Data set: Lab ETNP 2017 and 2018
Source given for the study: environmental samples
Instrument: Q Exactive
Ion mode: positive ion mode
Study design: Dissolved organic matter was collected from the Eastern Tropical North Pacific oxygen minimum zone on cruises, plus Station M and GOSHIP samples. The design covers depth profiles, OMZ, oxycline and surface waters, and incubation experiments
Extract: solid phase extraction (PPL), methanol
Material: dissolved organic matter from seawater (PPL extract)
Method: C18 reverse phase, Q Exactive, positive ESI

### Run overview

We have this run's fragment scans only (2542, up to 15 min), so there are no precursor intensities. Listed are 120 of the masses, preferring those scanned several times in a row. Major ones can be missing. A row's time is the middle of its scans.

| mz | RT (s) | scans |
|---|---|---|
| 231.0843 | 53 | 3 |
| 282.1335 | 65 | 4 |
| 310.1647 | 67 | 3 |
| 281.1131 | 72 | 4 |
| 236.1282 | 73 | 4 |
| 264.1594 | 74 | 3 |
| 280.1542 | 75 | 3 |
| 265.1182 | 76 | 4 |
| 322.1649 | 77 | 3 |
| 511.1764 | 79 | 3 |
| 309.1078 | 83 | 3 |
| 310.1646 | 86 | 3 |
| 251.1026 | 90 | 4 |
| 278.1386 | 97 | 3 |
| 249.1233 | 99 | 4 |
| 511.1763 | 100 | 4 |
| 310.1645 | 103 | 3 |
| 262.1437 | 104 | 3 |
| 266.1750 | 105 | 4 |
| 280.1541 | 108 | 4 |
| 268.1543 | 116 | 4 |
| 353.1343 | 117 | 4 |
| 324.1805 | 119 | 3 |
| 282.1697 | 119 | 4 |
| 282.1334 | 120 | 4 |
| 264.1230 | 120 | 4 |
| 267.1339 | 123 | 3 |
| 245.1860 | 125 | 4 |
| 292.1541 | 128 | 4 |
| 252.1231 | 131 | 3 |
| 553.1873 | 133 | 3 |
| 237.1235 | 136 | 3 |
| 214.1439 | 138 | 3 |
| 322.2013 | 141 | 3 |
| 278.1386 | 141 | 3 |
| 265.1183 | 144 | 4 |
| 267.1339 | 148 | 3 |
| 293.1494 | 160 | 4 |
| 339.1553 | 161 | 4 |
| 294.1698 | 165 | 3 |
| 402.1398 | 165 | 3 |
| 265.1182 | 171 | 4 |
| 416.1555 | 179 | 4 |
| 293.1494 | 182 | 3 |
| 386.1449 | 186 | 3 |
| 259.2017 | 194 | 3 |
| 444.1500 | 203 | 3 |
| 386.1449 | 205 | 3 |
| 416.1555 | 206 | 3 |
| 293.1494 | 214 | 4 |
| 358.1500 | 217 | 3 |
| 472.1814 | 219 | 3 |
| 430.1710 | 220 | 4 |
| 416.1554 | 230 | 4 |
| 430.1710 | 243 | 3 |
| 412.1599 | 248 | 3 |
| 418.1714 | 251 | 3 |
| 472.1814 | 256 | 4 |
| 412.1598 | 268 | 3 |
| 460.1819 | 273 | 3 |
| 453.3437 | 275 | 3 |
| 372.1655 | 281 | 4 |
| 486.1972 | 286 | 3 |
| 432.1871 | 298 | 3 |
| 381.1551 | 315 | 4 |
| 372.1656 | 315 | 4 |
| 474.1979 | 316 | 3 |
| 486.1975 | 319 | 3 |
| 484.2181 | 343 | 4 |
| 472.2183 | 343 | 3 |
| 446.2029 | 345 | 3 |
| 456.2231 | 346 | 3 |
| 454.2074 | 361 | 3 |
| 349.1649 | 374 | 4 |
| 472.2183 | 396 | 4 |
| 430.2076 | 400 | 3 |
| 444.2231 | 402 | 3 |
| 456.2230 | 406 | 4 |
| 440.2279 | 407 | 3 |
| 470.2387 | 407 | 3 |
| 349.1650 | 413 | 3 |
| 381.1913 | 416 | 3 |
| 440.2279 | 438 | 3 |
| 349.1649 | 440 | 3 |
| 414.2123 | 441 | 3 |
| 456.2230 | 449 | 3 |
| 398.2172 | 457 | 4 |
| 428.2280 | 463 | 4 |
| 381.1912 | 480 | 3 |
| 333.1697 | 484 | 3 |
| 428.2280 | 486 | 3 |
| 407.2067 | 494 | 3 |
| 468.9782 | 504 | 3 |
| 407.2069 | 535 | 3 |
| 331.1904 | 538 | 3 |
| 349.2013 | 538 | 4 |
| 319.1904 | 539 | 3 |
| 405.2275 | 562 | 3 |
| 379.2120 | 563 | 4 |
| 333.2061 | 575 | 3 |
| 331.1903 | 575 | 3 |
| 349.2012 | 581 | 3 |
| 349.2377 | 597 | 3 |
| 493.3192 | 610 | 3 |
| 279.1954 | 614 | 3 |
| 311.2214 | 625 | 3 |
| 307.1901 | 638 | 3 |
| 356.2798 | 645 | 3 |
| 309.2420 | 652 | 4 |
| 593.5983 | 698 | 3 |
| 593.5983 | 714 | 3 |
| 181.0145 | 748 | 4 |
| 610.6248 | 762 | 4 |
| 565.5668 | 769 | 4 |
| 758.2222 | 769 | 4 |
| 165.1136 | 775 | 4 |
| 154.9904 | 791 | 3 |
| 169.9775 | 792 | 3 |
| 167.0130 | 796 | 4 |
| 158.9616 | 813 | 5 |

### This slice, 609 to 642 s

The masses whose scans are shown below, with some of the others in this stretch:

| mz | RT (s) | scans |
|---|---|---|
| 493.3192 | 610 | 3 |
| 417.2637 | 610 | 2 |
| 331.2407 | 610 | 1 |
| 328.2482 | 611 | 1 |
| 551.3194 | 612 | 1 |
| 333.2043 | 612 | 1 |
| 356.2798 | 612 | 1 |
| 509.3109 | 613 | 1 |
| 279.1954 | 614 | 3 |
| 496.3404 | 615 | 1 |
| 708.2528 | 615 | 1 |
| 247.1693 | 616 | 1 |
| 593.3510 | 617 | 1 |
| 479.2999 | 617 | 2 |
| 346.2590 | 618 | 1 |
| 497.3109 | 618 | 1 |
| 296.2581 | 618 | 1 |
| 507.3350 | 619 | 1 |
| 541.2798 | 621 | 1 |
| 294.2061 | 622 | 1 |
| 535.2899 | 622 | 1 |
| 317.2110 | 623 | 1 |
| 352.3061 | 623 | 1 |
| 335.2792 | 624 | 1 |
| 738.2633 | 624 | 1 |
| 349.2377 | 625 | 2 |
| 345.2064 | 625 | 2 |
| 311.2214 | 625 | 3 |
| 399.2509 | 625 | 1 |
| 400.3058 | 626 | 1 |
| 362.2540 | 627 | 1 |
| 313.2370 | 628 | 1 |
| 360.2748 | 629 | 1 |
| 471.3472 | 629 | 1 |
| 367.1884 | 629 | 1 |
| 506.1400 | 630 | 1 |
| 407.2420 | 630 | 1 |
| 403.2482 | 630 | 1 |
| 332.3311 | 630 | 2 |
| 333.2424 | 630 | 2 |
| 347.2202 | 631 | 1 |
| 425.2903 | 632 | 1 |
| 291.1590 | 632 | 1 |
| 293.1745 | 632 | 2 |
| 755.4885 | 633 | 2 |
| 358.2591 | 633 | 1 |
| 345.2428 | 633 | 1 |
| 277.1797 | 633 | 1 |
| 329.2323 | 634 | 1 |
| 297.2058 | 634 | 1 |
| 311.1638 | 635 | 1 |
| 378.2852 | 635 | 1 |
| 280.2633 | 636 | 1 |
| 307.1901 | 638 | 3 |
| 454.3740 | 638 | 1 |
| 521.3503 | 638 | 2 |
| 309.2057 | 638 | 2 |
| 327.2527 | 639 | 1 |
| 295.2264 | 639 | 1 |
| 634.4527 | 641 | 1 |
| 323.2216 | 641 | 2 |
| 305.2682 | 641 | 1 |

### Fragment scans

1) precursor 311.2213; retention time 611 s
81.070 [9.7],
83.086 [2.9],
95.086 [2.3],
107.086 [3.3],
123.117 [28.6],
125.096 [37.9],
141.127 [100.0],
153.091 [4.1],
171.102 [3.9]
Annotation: Ion formula probably C18H31O4+.
Annotated peaks: 153.091 = C9H13O2+; 141.127 = C9H17O+; 125.096 = C8H13O+; 123.117 = C9H15+; 81.070 = C6H9+

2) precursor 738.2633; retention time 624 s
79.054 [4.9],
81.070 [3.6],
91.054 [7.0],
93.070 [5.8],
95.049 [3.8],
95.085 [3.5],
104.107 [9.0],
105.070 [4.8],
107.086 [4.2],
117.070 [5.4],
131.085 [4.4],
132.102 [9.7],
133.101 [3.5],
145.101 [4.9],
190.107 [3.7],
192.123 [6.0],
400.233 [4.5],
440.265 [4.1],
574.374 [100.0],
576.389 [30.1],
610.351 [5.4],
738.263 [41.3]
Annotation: Small ions: 132.102 C6H14NO2+, 117.070 C9H9+, 104.107 C5H14NO+, 93.070 C7H9+, 91.054 C7H7+. Formula: undetermined. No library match.

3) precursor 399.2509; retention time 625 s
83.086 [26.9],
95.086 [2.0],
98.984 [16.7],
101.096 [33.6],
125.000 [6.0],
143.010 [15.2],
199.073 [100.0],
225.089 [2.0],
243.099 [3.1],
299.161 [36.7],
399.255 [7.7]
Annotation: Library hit: Tri(butoxyethyl)phosphate; C18H39O7P; [M+H]+; O(CCOCCCC)P(=O)(OCCOCCCC)OCCOCCCC. Class: Organic phosphoric acids and derivatives.
Annotated peaks: 399.255 = C18H40O7P+ precursor; 299.161 = C12H28O6P+ (piece *OP(=O)(OCCOCCCC)OCCOCCCC); 243.099 = C8H20O6P+; 225.089 = C8H18O5P+; 199.073 = C6H16O5P+; 143.010 = C2H8O5P+; 125.000 = C2H6O4P+; 101.096 = C6H13O+ (piece *CCOCCCC); 98.984 = H4O4P+; 83.086 = C6H11+

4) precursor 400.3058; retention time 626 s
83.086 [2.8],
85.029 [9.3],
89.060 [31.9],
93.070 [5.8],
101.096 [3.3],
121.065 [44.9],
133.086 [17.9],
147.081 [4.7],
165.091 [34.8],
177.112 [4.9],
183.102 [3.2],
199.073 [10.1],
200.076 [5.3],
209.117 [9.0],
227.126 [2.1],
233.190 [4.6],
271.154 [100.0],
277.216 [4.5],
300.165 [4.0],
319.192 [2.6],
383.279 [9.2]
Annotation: The ion is C22H42NO5+.
Annotated peaks: 383.279 = C22H39O5+ (loss of NH3); 271.154 = C14H23O5+; 209.117 = C12H17O3+; 165.091 = C10H13O2+; 147.081 = C10H11O+; 121.065 = C8H9O+; 93.070 = C7H9+; 85.029 = C4H5O2+

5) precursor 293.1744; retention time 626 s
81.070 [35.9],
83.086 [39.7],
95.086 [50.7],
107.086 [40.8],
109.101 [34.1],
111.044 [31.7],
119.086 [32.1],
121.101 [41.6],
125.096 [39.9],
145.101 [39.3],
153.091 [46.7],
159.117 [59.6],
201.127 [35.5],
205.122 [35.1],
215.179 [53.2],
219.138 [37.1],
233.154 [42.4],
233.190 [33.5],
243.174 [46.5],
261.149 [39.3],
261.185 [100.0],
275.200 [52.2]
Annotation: The ion is C17H25O4+.
Annotated peaks: 261.149 = C16H21O3+ (loss of CH4O); 233.154 = C15H21O2+ (loss of C2H4O2); 219.138 = C14H19O2+ (loss of C3H6O2); 215.179 = C16H23+ (loss of CH2O4); 205.122 = C13H17O2+ (loss of C4H8O2); 201.127 = C14H17O+ (loss of C3H8O3); 159.117 = C12H15+; 153.091 = C9H13O2+; 145.101 = C11H13+; 125.096 = C8H13O+; 121.101 = C9H13+; 119.086 = C9H11+; 111.044 = C6H7O2+; 109.101 = C8H13+; 107.086 = C8H11+; 95.086 = C7H11+; 83.086 = C6H11+; 81.070 = C6H9+

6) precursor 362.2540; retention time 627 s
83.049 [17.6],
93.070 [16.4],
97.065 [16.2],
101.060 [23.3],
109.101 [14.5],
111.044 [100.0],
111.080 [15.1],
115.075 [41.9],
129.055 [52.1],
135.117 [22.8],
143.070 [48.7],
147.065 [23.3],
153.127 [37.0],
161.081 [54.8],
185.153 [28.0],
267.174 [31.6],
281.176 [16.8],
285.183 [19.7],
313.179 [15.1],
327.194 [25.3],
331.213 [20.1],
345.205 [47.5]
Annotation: Ion C18H36NO6+, likely [M+NH4]+ of C18H32O6; structure open. Likely class: Fatty Acyls.
Annotated peaks: 331.213 = C17H31O6+ (loss of CH5N); 281.176 = C16H25O4+; 185.153 = C11H21O2+; 161.081 = C7H13O4+; 153.127 = C10H17O+; 147.065 = C6H11O4+; 143.070 = C7H11O3+; 135.117 = C10H15+; 129.055 = C6H9O3+; 115.075 = C6H11O2+; 111.080 = C7H11O+; 111.044 = C6H7O2+; 109.101 = C8H13+; 101.060 = C5H9O2+; 97.065 = C6H9O+; 93.070 = C7H9+; 83.049 = C5H7O+

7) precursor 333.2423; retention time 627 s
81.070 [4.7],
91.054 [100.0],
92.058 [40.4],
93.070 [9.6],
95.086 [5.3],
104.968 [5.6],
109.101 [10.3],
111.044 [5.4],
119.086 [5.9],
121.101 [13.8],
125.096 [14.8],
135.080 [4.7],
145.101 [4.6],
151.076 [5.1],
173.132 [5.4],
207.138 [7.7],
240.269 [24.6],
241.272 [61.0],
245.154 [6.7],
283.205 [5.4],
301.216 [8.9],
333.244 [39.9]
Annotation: The ion is C21H33O3+. A better scan would help confirm this.
Annotated peaks: 333.244 = C21H33O3+ precursor; 301.216 = C20H29O2+ (loss of CH4O); 283.205 = C20H27O+; 245.154 = C16H21O2+ (loss of C5H12O); 207.138 = C13H19O2+; 173.132 = C13H17+; 151.076 = C9H11O2+; 145.101 = C11H13+; 135.080 = C9H11O+; 125.096 = C8H13O+; 121.101 = C9H13+; 119.086 = C9H11+; 111.044 = C6H7O2+; 109.101 = C8H13+; 95.086 = C7H11+; 93.070 = C7H9+; 91.054 = C7H7+; 81.070 = C6H9+

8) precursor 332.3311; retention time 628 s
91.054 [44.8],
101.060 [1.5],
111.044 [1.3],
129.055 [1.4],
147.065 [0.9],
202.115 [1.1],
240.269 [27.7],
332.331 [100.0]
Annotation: Benzyl-dimethyl-tetradecylammonium, CCCCCCCCCCCCCC[N+](C)(C)Cc1ccccc1 or a close isomer (C23H42N, [M]+). Likely class: Benzene and substituted derivatives.
Annotated peaks: 332.331 = C23H42N+ precursor; 240.269 = C16H34N+ (loss of C7H8); 91.054 = C7H7+

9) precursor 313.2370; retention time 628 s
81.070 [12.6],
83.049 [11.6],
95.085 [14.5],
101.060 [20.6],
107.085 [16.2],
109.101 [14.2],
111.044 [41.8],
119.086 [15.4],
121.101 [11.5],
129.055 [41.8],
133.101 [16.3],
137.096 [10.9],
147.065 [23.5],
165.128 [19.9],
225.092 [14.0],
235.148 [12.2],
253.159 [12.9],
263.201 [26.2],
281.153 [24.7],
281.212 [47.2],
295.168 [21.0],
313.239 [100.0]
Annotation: The ion is C18H33O4+. Likely class: Fatty Acyls.
Annotated peaks: 313.239 = C18H33O4+ precursor; 281.212 = C17H29O3+ (loss of CH4O); 263.201 = C17H27O2+; 165.128 = C11H17O+; 147.065 = C6H11O4+; 137.096 = C9H13O+; 133.101 = C10H13+; 129.055 = C6H9O3+; 121.101 = C9H13+; 119.086 = C9H11+; 111.044 = C6H7O2+; 109.101 = C8H13+; 107.085 = C8H11+; 101.060 = C5H9O2+; 95.085 = C7H11+; 83.049 = C5H7O+; 81.070 = C6H9+

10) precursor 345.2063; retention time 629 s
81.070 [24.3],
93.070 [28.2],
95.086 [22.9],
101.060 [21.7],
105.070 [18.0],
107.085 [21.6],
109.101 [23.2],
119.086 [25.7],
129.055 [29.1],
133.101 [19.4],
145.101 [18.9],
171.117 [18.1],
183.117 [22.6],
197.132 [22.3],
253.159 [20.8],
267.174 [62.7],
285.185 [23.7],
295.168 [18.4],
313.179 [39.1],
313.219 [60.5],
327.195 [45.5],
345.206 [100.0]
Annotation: The ion is C21H29O4+.
Annotated peaks: 345.206 = C21H29O4+ precursor; 327.195 = C21H27O3+ (loss of H2O); 313.179 = C20H25O3+ (loss of CH4O); 295.168 = C20H23O2+; 285.185 = C19H25O2+ (loss of C2H4O2); 267.174 = C19H23O+ (loss of C2H6O3); 253.159 = C18H21O+ (loss of C3H8O3); 197.132 = C15H17+; 183.117 = C14H15+; 171.117 = C13H15+; 145.101 = C11H13+; 133.101 = C10H13+; 129.055 = C6H9O3+; 119.086 = C9H11+; 109.101 = C8H13+; 107.085 = C8H11+; 105.070 = C8H9+; 101.060 = C5H9O2+; 95.086 = C7H11+; 93.070 = C7H9+; 81.070 = C6H9+

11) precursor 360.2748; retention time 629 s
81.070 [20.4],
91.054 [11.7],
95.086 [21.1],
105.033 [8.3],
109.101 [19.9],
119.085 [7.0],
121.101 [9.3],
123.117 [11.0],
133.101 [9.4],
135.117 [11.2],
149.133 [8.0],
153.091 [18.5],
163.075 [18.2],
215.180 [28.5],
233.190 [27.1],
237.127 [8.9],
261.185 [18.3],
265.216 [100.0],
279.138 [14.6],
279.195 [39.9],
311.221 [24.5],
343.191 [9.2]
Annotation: Ion C19H38NO5+, likely [M+NH4]+ of C19H34O5; structure open.
Annotated peaks: 311.221 = C18H31O4+; 279.195 = C17H27O3+; 265.216 = C17H29O2+; 261.185 = C17H25O2+; 233.190 = C16H25O+; 215.180 = C16H23+; 163.075 = C10H11O2+; 153.091 = C9H13O2+; 149.133 = C11H17+; 135.117 = C10H15+; 133.101 = C10H13+; 123.117 = C9H15+; 121.101 = C9H13+; 119.085 = C9H11+; 109.101 = C8H13+; 105.033 = C7H5O+; 95.086 = C7H11+; 91.054 = C7H7+; 81.070 = C6H9+

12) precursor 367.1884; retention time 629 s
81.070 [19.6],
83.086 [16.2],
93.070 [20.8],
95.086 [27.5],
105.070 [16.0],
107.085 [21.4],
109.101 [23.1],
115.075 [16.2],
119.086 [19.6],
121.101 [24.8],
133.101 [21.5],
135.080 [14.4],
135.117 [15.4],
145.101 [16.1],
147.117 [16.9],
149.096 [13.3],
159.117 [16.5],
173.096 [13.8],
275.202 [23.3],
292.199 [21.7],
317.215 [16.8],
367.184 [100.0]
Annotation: Small ions: 159.117 C12H15+, 149.096 C10H13O+, 147.117 C11H15+, 145.101 C11H13+, 135.117 C10H15+, 135.080 C9H11O+, 133.101 C10H13+, 121.101 C9H13+, 119.086 C9H11+, 115.075 C6H11O2+, 109.101 C8H13+, 107.085 C8H11+, 105.070 C8H9+, 95.086 C7H11+, 93.070 C7H9+, 83.086 C6H11+, 81.070 C6H9+. Candidate ion formulas, none certain: C21H28NaO4+, score 0.10. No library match. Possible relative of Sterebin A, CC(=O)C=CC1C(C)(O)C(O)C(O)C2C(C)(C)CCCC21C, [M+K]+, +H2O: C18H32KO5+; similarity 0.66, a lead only.

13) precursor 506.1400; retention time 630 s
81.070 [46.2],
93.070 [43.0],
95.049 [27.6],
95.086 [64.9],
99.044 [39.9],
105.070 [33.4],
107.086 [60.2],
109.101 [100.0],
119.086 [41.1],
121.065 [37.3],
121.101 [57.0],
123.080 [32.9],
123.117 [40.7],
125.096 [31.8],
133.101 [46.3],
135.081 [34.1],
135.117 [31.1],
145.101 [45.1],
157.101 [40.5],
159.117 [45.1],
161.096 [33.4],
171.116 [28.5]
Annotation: Small ions: 171.116 C13H15+, 159.117 C12H15+, 157.101 C12H13+, 145.101 C11H13+, 135.117 C10H15+, 135.081 C9H11O+, 133.101 C10H13+, 125.096 C8H13O+, 123.117 C9H15+, 123.080 C8H11O+, 121.101 C9H13+, 121.065 C8H9O+, 119.086 C9H11+, 109.101 C8H13+, 107.086 C8H11+, 105.070 C8H9+, 99.044 C5H7O2+, 95.086 C7H11+, 95.049 C6H7O+, 93.070 C7H9+, 81.070 C6H9+. Candidate ion formulas, none certain: C22H24N3O11+, score 0.28. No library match.

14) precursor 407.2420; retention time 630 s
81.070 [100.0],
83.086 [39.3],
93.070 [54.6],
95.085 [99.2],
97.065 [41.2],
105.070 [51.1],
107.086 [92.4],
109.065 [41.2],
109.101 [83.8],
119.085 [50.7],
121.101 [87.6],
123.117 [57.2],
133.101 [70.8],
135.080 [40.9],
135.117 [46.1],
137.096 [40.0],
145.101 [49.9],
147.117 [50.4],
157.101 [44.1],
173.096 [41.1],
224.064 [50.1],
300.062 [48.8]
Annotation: Ion formula probably C23H35O6+. This ion alone may not settle the call.
Annotated peaks: 173.096 = C12H13O+; 157.101 = C12H13+; 147.117 = C11H15+; 145.101 = C11H13+; 137.096 = C9H13O+; 135.117 = C10H15+; 135.080 = C9H11O+; 133.101 = C10H13+; 123.117 = C9H15+; 121.101 = C9H13+; 119.085 = C9H11+; 109.101 = C8H13+; 109.065 = C7H9O+; 107.086 = C8H11+; 105.070 = C8H9+; 97.065 = C6H9O+; 95.085 = C7H11+; 93.070 = C7H9+; 83.086 = C6H11+; 81.070 = C6H9+

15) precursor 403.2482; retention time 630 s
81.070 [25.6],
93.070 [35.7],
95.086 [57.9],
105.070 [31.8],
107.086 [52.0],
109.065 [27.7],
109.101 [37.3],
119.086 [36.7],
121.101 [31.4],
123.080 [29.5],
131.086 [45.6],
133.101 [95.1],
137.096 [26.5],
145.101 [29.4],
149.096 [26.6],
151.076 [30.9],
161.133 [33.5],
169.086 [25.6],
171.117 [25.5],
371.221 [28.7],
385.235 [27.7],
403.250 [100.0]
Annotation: The ion is C24H35O5+.
Annotated peaks: 403.250 = C24H35O5+ precursor; 371.221 = C23H31O4+ (loss of CH4O); 171.117 = C13H15+; 169.086 = C9H13O3+; 161.133 = C12H17+; 151.076 = C9H11O2+; 149.096 = C10H13O+; 145.101 = C11H13+; 137.096 = C9H13O+; 133.101 = C10H13+; 131.086 = C10H11+; 123.080 = C8H11O+; 121.101 = C9H13+; 119.086 = C9H11+; 109.101 = C8H13+; 109.065 = C7H9O+; 107.086 = C8H11+; 105.070 = C8H9+; 95.086 = C7H11+; 93.070 = C7H9+; 81.070 = C6H9+

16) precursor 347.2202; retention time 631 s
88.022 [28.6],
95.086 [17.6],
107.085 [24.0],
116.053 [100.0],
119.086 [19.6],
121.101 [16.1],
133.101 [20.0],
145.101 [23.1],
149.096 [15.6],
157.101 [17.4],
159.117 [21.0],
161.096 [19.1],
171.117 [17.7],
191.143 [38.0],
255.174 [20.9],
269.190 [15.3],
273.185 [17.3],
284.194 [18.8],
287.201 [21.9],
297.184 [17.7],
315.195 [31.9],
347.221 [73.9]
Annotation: Ion formula probably C21H31O4+.
Annotated peaks: 347.221 = C21H31O4+ precursor; 315.195 = C20H27O3+ (loss of CH4O); 297.184 = C20H25O2+; 287.201 = C19H27O2+ (loss of C2H4O2); 273.185 = C18H25O2+ (loss of C3H6O2); 269.190 = C19H25O+ (loss of C2H6O3); 255.174 = C18H23O+ (loss of C3H8O3); 191.143 = C13H19O+; 171.117 = C13H15+; 161.096 = C11H13O+; 159.117 = C12H15+; 157.101 = C12H13+; 149.096 = C10H13O+; 145.101 = C11H13+; 133.101 = C10H13+; 121.101 = C9H13+; 119.086 = C9H11+; 107.085 = C8H11+; 95.086 = C7H11+

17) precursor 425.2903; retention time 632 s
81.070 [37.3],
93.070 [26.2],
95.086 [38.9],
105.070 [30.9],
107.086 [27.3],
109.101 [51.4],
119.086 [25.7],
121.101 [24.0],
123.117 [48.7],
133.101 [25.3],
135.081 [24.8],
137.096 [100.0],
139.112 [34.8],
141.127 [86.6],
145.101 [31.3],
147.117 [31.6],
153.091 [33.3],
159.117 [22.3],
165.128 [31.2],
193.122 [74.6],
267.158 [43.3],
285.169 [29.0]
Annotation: The ion is C24H41O6+.
Annotated peaks: 285.169 = C15H25O5+; 193.122 = C12H17O2+; 165.128 = C11H17O+; 159.117 = C12H15+; 153.091 = C9H13O2+; 147.117 = C11H15+; 145.101 = C11H13+; 141.127 = C9H17O+; 139.112 = C9H15O+; 137.096 = C9H13O+; 135.081 = C9H11O+; 133.101 = C10H13+; 123.117 = C9H15+; 121.101 = C9H13+; 119.086 = C9H11+; 109.101 = C8H13+; 107.086 = C8H11+; 105.070 = C8H9+; 95.086 = C7H11+; 93.070 = C7H9+; 81.070 = C6H9+

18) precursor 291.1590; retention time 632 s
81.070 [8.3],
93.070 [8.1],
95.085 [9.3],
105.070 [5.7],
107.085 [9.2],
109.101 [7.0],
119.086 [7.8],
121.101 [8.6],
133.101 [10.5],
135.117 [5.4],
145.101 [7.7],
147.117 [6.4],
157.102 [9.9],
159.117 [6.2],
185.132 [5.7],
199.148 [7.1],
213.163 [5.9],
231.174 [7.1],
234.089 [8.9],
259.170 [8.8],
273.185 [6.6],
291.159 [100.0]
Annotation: Ion C17H23O4+, likely [M+H]+ of C17H22O4; structure open. A better scan would help confirm this.
Annotated peaks: 291.159 = C17H23O4+ precursor; 234.089 = C13H14O4+•; 213.163 = C16H21+ (loss of CH2O4); 199.148 = C15H19+ (loss of C2H4O4); 185.132 = C14H17+; 159.117 = C12H15+; 157.102 = C12H13+; 147.117 = C11H15+; 145.101 = C11H13+; 135.117 = C10H15+; 133.101 = C10H13+; 121.101 = C9H13+; 119.086 = C9H11+; 109.101 = C8H13+; 107.085 = C8H11+; 105.070 = C8H9+; 95.085 = C7H11+; 93.070 = C7H9+; 81.070 = C6H9+

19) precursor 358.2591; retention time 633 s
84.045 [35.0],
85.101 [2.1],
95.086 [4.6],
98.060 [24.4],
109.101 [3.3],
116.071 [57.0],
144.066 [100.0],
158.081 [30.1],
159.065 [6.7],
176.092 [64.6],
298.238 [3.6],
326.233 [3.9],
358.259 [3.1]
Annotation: Level 3: related to the [M+H]+ ion of aminoadipic-acid-C12:0, CCCCCCCCCCCC(=O)NC(CCCC(=O)O)C(=O)O, with +CH2 (+14.0157 Da). Likely C19H35NO5, observed as [M+H]+. Suggests one more CH2 (methylated form or homolog).
Annotated peaks: 358.259 = C19H36NO5+ precursor; 326.233 = C18H32NO4+ (loss of CH4O); 298.238 = C17H32NO3+ (loss of C2H4O2); 176.092 = C7H14NO4+; 159.065 = C7H11O4+; 158.081 = C7H12NO3+; 144.066 = C6H10NO3+; 116.071 = C5H10NO2+; 109.101 = C8H13+; 98.060 = C5H8NO+; 95.086 = C7H11+; 85.101 = C6H13+; 84.045 = C4H6NO+

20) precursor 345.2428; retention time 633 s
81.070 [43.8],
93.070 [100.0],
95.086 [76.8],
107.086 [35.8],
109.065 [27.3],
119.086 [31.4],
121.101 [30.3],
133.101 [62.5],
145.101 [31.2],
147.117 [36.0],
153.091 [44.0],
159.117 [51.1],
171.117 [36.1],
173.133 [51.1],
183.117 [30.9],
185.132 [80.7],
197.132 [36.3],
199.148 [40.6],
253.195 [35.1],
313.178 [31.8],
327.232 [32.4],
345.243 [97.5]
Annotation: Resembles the [M+H]+ spectrum of 7-ethenyl-1,4a,7-trimethyl-6-oxo-2,3,4,8,8a,9,10,10a-octahydrophenanthrene-1-carboxylic acid (C=CC1(C)CC2=C(CC1=O)C1(C)CCCC(C)(C(=O)O)C1CC2, m/z 317.2111); the precursor differs by +C2H4. So [M+H]+ of C22H32O3. The link is tentative.
Annotated peaks: 345.243 = C22H33O3+ precursor; 327.232 = C22H31O2+ (loss of H2O); 253.195 = C19H25+ (loss of C3H8O3); 199.148 = C15H19+; 197.132 = C15H17+; 185.132 = C14H17+; 183.117 = C14H15+; 173.133 = C13H17+; 171.117 = C13H15+; 159.117 = C12H15+; 147.117 = C11H15+; 145.101 = C11H13+; 133.101 = C10H13+; 121.101 = C9H13+; 119.086 = C9H11+; 109.065 = C7H9O+; 107.086 = C8H11+; 95.086 = C7H11+; 93.070 = C7H9+; 81.070 = C6H9+

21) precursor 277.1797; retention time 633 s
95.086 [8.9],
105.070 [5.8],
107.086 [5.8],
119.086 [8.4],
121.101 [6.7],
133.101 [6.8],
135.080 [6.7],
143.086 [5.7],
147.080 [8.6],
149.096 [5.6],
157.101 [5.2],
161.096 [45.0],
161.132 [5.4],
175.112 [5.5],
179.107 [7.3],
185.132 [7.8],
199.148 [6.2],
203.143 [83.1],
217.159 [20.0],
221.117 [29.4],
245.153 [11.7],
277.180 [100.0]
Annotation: The ion is C17H25O3+.
Annotated peaks: 277.180 = C17H25O3+ precursor; 245.153 = C16H21O2+ (loss of CH4O); 221.117 = C13H17O3+ (loss of C4H8); 217.159 = C15H21O+ (loss of C2H4O2); 203.143 = C14H19O+ (loss of C3H6O2); 199.148 = C15H19+ (loss of C2H6O3); 185.132 = C14H17+ (loss of C3H8O3); 179.107 = C11H15O2+ (loss of C6H10O); 175.112 = C12H15O+; 161.132 = C12H17+; 161.096 = C11H13O+; 157.101 = C12H13+; 149.096 = C10H13O+; 147.080 = C10H11O+; 143.086 = C11H11+; 135.080 = C9H11O+; 133.101 = C10H13+; 121.101 = C9H13+; 119.086 = C9H11+; 107.086 = C8H11+; 105.070 = C8H9+; 95.086 = C7H11+

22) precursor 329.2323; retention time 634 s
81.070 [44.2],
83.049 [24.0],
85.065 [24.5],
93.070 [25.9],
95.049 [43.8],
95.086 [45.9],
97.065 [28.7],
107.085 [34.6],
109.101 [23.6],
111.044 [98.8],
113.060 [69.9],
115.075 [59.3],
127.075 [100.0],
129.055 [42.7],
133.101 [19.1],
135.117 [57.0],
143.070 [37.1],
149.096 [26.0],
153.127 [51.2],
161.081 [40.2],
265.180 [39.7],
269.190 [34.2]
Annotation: The ion is C18H33O5+.
Annotated peaks: 265.180 = C16H25O3+; 161.081 = C7H13O4+; 153.127 = C10H17O+; 149.096 = C10H13O+; 143.070 = C7H11O3+; 135.117 = C10H15+; 133.101 = C10H13+; 129.055 = C6H9O3+; 127.075 = C7H11O2+; 115.075 = C6H11O2+; 113.060 = C6H9O2+; 111.044 = C6H7O2+; 109.101 = C8H13+; 107.085 = C8H11+; 97.065 = C6H9O+; 95.086 = C7H11+; 95.049 = C6H7O+; 93.070 = C7H9+; 85.065 = C5H9O+; 83.049 = C5H7O+; 81.070 = C6H9+

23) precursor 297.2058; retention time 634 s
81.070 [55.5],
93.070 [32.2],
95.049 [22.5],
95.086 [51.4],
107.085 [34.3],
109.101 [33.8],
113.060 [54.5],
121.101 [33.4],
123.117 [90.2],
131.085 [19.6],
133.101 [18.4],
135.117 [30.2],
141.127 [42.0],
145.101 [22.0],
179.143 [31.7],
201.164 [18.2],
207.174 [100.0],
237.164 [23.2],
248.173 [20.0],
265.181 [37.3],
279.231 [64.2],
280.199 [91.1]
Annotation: Ion formula probably C17H29O4+.
Annotated peaks: 207.174 = C14H23O+ (loss of C3H6O3); 201.164 = C15H21+; 179.143 = C12H19O+; 145.101 = C11H13+; 141.127 = C9H17O+; 135.117 = C10H15+; 133.101 = C10H13+; 131.085 = C10H11+; 123.117 = C9H15+; 121.101 = C9H13+; 113.060 = C6H9O2+; 109.101 = C8H13+; 107.085 = C8H11+; 95.086 = C7H11+; 95.049 = C6H7O+; 93.070 = C7H9+; 81.070 = C6H9+

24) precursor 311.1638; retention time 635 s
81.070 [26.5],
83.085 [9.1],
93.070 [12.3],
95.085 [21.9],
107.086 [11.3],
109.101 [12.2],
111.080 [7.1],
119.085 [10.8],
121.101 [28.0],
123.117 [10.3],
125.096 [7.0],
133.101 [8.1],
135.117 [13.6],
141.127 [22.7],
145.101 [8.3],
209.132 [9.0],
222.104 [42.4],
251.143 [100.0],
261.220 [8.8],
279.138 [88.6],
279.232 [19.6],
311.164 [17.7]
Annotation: The ion is C20H23O3+.
Annotated peaks: 311.164 = C20H23O3+ precursor; 279.138 = C19H19O2+ (loss of CH4O); 251.143 = C18H19O+ (loss of C2H4O2); 222.104 = C16H14O+•; 209.132 = C16H17+; 145.101 = C11H13+; 141.127 = C9H17O+; 135.117 = C10H15+; 133.101 = C10H13+; 125.096 = C8H13O+; 123.117 = C9H15+; 121.101 = C9H13+; 119.085 = C9H11+; 111.080 = C7H11O+; 109.101 = C8H13+; 107.086 = C8H11+; 95.085 = C7H11+; 93.070 = C7H9+; 83.085 = C6H11+; 81.070 = C6H9+

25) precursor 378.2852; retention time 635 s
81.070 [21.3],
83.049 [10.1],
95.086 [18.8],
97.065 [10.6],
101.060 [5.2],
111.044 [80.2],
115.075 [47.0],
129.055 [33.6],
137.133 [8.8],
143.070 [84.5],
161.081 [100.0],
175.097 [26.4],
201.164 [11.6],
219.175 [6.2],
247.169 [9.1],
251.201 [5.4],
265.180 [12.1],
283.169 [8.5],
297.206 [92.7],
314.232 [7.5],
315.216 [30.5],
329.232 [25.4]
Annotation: Ion C19H40NO6+, likely [M+NH4]+ of C19H36O6; structure open.
Annotated peaks: 329.232 = C18H33O5+; 315.216 = C17H31O5+; 314.232 = C17H32NO4+; 297.206 = C17H29O4+; 265.180 = C16H25O3+; 251.201 = C16H27O2+; 247.169 = C16H23O2+; 201.164 = C15H21+; 175.097 = C8H15O4+; 161.081 = C7H13O4+; 143.070 = C7H11O3+; 137.133 = C10H17+; 129.055 = C6H9O3+; 115.075 = C6H11O2+; 111.044 = C6H7O2+; 101.060 = C5H9O2+; 97.065 = C6H9O+; 95.086 = C7H11+; 83.049 = C5H7O+; 81.070 = C6H9+

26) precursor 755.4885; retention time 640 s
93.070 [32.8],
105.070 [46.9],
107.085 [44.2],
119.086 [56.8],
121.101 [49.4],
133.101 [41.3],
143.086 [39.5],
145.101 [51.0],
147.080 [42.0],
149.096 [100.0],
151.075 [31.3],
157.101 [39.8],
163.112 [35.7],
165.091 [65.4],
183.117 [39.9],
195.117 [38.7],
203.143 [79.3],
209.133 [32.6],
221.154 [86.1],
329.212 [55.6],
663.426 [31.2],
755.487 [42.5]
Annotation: Candidate ion formulas, none certain: C48H67O7+, score 0.65. If right, neutral C48H66O7, [M+H]+. Assuming C48H67O7+: fragment formulas: 663.426 C41H59O7+, 329.212 C21H29O3+, 221.154 C14H21O2+, 209.133 C16H17+, 203.143 C14H19O+, 195.117 C15H15+, 183.117 C14H15+, 165.091 C10H13O2+, 163.112 C11H15O+, 157.101 C12H13+, 151.075 C9H11O2+, 149.096 C10H13O+, 147.080 C10H11O+, 145.101 C11H13+, 143.086 C11H11+, 133.101 C10H13+, 121.101 C9H13+, 119.086 C9H11+, 107.085 C8H11+, 105.070 C8H9+, 93.070 C7H9+. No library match.

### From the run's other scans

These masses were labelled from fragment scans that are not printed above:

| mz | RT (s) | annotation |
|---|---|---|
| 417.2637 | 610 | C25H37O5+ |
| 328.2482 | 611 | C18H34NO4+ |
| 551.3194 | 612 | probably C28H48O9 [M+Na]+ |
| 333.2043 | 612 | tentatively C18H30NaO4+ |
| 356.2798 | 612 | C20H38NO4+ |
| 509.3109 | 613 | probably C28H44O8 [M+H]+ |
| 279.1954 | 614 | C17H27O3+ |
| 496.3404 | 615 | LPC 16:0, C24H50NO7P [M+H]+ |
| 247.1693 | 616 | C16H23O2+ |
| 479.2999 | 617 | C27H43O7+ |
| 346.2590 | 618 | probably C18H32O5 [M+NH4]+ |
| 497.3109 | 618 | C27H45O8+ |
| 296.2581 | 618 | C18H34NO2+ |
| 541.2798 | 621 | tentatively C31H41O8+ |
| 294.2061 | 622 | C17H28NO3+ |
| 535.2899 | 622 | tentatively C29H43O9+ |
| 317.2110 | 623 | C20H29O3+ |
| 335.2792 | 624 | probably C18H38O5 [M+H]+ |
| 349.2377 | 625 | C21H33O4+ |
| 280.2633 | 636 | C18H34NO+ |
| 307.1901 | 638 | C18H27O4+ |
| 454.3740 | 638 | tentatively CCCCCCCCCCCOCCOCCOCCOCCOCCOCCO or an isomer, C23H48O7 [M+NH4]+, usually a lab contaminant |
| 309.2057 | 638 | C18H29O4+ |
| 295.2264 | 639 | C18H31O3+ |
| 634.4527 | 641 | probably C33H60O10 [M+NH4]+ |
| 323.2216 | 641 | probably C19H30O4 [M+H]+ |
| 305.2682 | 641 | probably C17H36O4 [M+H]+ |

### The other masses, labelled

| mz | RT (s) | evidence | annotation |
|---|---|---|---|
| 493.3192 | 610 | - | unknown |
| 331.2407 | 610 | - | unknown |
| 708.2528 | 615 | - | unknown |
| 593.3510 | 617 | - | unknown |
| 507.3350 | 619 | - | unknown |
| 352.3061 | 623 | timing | probably [M+NH4]+ of the molecule that gives 335.2792 (C18H38O5) |
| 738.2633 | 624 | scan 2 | unknown |
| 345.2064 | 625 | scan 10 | C21H29O4+ |
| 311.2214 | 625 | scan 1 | tentatively C18H31O4+ |
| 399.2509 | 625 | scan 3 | putatively Tri(butoxyethyl)phosphate, C18H39O7P [M+H]+, usually a lab contaminant |
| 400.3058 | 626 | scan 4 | C22H42NO5+ |
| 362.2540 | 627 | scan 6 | probably C18H32O6 [M+NH4]+ |
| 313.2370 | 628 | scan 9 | C18H33O4+ |
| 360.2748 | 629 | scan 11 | probably C19H34O5 [M+NH4]+ |
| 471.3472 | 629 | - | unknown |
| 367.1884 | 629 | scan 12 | unknown |
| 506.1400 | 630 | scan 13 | unknown |
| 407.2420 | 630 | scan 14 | tentatively C23H35O6+ |
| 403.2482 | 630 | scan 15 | C24H35O5+ |
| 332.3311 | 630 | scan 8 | Benzyl-dimethyl-tetradecylammonium or an isomer, C23H42N [M]+, usually a lab contaminant |
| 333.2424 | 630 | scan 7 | probably C21H33O3+ |
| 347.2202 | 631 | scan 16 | tentatively C21H31O4+ |
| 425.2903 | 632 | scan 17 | C24H41O6+ |
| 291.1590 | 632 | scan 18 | probably C17H22O4 [M+H]+ |
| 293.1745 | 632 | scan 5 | C17H25O4+ |
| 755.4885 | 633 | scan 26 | unknown |
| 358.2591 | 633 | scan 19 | probably C19H35NO5 [M+H]+ |
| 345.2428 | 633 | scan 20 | probably C22H32O3 [M+H]+ |
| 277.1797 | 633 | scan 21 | C17H25O3+ |
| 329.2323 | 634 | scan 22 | C18H33O5+ |
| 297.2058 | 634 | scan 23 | tentatively C17H29O4+ |
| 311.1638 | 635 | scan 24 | C20H23O3+ |
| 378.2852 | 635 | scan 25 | probably C19H36O6 [M+NH4]+ |
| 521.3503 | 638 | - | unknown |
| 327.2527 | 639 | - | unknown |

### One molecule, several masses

- At 624 s, 2 masses probably come from one molecule, C18H38O5: 335.2792 [M+H]+ and 352.3061 [M+NH4]+.